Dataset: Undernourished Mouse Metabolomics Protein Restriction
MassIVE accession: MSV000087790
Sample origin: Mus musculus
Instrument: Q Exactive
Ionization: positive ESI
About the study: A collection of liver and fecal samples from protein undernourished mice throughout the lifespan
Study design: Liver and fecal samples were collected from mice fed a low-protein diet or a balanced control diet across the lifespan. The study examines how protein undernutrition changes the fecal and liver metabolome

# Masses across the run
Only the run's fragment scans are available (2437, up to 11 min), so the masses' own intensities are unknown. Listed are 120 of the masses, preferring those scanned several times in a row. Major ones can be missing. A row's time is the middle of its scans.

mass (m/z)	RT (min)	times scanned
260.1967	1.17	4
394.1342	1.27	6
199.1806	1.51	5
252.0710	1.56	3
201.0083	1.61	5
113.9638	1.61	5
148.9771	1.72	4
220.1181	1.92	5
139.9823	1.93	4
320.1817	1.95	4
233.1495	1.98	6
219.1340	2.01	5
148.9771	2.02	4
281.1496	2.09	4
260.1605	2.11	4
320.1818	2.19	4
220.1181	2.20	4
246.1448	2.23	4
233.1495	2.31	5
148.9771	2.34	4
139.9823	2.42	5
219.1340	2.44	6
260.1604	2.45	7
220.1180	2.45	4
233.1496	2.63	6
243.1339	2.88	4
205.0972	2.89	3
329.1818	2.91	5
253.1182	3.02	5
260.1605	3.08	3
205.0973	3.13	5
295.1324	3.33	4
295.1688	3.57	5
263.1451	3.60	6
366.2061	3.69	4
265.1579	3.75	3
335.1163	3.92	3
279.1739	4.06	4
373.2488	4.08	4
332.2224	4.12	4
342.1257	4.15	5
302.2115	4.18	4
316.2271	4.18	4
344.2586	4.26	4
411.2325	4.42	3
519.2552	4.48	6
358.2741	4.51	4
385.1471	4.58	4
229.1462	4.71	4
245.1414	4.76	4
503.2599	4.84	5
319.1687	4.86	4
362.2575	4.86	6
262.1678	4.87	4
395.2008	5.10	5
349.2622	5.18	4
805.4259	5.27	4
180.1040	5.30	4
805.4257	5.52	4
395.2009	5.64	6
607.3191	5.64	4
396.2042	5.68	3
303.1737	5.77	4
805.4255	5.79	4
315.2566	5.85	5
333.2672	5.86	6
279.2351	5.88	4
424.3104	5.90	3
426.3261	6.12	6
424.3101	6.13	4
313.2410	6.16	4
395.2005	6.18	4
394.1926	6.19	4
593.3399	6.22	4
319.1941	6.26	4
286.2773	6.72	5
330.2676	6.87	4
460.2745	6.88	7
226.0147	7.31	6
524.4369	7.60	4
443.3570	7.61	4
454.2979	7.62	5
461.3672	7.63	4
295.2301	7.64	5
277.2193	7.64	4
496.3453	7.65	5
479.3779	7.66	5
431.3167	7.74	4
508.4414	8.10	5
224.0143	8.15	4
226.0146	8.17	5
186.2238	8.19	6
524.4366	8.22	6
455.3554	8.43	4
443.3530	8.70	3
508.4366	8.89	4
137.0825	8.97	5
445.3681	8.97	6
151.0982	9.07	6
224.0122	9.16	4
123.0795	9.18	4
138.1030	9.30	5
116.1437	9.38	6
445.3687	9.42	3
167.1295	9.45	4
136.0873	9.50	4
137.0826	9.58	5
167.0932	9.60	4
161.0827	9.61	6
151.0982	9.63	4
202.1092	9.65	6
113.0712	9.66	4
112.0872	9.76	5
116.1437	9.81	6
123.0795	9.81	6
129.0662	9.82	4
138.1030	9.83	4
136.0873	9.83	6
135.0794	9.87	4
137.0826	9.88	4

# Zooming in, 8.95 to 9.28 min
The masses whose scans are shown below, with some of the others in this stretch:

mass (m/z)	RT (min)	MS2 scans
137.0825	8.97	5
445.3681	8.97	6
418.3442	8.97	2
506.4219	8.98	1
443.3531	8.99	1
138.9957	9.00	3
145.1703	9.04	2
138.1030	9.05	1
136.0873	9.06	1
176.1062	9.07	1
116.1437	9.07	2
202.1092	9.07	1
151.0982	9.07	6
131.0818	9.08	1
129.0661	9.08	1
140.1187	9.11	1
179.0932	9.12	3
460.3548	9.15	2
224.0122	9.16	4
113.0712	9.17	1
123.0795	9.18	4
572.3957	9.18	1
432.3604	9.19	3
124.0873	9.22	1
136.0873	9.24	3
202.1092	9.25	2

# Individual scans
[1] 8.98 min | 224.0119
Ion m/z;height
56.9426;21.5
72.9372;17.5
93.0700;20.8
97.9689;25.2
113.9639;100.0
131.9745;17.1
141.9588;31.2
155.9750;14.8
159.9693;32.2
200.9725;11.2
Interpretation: Likely inorganic or metal-containing ion. Confidence 0.80.

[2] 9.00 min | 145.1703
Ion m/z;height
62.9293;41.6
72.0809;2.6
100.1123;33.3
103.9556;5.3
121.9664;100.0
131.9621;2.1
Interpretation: C8H21N2+; most likely C8H20N2 as [M+H]+. No structure assigned. Some main peaks are unassigned, so the spectrum may be mixed.

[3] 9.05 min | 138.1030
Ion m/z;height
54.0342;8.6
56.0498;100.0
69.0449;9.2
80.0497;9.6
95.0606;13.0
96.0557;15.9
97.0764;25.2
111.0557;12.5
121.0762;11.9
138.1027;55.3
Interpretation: C7H12N3+; most likely C7H11N3 as [M+H]+. No structure assigned. Confidence 0.71.
Peak formulas, by exact mass:
54.0342: C3H4N+ (loss of C4H8N2)
56.0498: C3H6N+ (loss of C4H6N2)
69.0449: C3H5N2+ (loss of C4H7N)
80.0497: C5H6N+ (loss of C2H6N2)
95.0606: C5H7N2+ (loss of C2H5N)
96.0557: C4H6N3+ (loss of C3H6)
97.0764: C5H9N2+ (loss of C2H3N)
121.0762: C7H9N2+ (loss of NH3)
138.1027: C7H12N3+ (precursor)

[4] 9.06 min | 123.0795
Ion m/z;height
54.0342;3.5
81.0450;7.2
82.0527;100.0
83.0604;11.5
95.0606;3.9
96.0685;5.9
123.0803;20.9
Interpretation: By mass alone: 83.0604 C4H7N2+, 81.0450 C4H5N2+. Formula: undetermined. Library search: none.

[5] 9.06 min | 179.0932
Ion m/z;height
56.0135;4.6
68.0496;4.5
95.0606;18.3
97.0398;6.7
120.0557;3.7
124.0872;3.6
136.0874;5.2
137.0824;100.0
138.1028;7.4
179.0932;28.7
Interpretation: C8H11N4O+; most likely C8H10N4O as [M+H]+. No structure assigned. Confidence 0.83.
Peak formulas, by exact mass:
56.0135: C2H2NO+
68.0496: C4H6N+
95.0606: C5H7N2+ (loss of C3H4N2O)
97.0398: C4H5N2O+ (loss of C4H6N2)
136.0874: C7H10N3+ (loss of HNCO)
137.0824: C6H9N4+ (loss of C2H2O)
179.0932: C8H11N4O+ (precursor)

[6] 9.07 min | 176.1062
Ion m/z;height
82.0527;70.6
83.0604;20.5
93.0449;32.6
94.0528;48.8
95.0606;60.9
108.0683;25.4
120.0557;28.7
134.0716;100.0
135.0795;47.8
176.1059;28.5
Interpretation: Tentative composition C11H14NO+. This scan alone may not settle the call.

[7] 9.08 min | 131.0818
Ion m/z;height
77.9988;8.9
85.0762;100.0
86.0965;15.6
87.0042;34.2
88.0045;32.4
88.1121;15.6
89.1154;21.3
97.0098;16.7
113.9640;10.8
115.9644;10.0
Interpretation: C5H11N2O2+; most likely C5H10N2O2 as [M+H]+. No structure assigned.

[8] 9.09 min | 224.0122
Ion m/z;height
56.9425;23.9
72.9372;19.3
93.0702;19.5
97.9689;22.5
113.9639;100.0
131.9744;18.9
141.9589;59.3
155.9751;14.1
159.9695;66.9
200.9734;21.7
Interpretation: Likely inorganic or metal-containing ion. Confidence 0.80.

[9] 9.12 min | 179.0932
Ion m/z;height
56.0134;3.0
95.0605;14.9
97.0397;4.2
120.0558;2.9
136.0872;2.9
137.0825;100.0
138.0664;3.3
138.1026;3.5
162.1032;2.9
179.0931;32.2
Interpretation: C8H11N4O+; most likely C8H10N4O as [M+H]+. No structure assigned. Confidence 0.89.
Peak formulas, by exact mass:
95.0605: C5H7N2+ (loss of C3H4N2O)
97.0397: C4H5N2O+ (loss of C4H6N2)
137.0825: C6H9N4+ (loss of C2H2O)
179.0931: C8H11N4O+ (precursor)

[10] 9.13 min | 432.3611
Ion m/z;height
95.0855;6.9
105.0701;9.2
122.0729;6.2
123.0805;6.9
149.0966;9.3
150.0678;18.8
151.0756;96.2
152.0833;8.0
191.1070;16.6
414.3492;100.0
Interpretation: Neutral losses: H2O to 414.3492. Formula candidates: C24H51NO3P+, score 0.59; C25H51ClNO2+, score 0.33. If right, neutral C24H50NO3P, [M+H]+. If C24H51NO3P+: assigned product ions: 105.0701 C8H9+, 95.0855 C7H11+. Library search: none.

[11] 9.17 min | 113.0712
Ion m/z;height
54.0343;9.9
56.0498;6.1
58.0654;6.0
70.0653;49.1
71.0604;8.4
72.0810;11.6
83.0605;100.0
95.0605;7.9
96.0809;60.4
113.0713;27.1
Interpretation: C5H9N2O+; most likely C5H8N2O as [M+H]+. No structure assigned. Confidence 0.75.
Peak formulas, by exact mass:
54.0343: C3H4N+ (loss of C2H5NO)
56.0498: C3H6N+ (loss of C2H3NO)
58.0654: C3H8N+ (loss of C2HNO)
70.0653: C4H8N+ (loss of HNCO)
71.0604: C3H7N2+ (loss of C2H2O)
83.0605: C4H7N2+ (loss of CH2O)
95.0605: C5H7N2+ (loss of H2O)
113.0713: C5H9N2O+ (precursor)

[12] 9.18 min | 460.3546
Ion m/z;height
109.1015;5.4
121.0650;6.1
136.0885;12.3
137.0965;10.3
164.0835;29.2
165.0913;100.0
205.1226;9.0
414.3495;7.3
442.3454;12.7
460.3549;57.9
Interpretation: Formula candidates: C25H51NO4P+, score 0.72; C27H46N3O3+, score 0.25. If right, neutral C25H50NO4P, [M+H]+. If C25H51NO4P+: fragment formulas: 442.3454 C25H49NO3P+, 137.0965 C9H13O+, 121.0650 C8H9O+, 109.1015 C8H13+. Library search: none.

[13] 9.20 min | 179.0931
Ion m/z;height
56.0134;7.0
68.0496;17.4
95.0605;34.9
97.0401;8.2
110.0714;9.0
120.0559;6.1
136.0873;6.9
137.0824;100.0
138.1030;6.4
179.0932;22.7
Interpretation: C8H11N4O+; most likely C8H10N4O as [M+H]+. No structure assigned. Confidence 0.88.
Peak formulas, by exact mass:
56.0134: C2H2NO+
68.0496: C4H6N+
95.0605: C5H7N2+ (loss of C3H4N2O)
97.0401: C4H5N2O+ (loss of C4H6N2)
110.0714: C5H8N3+ (loss of C3H3NO)
120.0559: C6H6N3+ (loss of C2H5NO)
136.0873: C7H10N3+ (loss of HNCO)
137.0824: C6H9N4+ (loss of C2H2O)
179.0932: C8H11N4O+ (precursor)

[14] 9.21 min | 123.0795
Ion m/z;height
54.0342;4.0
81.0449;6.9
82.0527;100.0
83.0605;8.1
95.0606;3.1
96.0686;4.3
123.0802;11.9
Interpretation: By mass alone: 83.0605 C4H7N2+, 81.0449 C4H5N2+. Formula: undetermined. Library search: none.

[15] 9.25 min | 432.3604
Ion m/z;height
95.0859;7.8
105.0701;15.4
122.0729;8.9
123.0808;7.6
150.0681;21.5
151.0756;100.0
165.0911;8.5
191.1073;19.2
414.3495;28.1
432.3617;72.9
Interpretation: Neutral losses: H2O to 414.3495. By mass alone: 123.0808 C8H11O+, 105.0701 C8H9+, 95.0859 C7H11+. Formula candidates: C26H46N3O2+, score 0.50. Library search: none.

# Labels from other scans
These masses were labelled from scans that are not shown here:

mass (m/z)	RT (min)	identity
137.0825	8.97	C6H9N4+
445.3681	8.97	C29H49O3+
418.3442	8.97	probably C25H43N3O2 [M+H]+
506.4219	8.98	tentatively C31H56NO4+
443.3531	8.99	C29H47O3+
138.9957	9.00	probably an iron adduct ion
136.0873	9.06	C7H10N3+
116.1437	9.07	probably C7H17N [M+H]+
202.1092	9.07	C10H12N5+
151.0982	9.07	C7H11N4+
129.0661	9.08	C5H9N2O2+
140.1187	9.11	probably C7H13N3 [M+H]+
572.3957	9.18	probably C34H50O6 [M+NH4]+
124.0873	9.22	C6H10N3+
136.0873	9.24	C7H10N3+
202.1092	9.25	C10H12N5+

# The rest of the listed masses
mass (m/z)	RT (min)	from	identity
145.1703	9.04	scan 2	probably C8H20N2 [M+H]+ (the spectrum may be mixed)
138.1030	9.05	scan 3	probably C7H11N3 [M+H]+
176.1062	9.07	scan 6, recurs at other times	tentatively C11H14NO+ (perhaps background, or a peak's tail)
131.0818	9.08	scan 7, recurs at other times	probably C5H10N2O2 [M+H]+ (perhaps background, or a peak's tail)
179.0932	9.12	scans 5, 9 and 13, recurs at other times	probably C8H10N4O [M+H]+ (perhaps background, or a peak's tail)
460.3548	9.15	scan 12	unassigned
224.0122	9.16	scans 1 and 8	probably an inorganic or metal-containing ion
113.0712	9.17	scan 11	probably C5H8N2O [M+H]+
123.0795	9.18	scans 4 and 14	unassigned
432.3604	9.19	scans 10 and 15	unassigned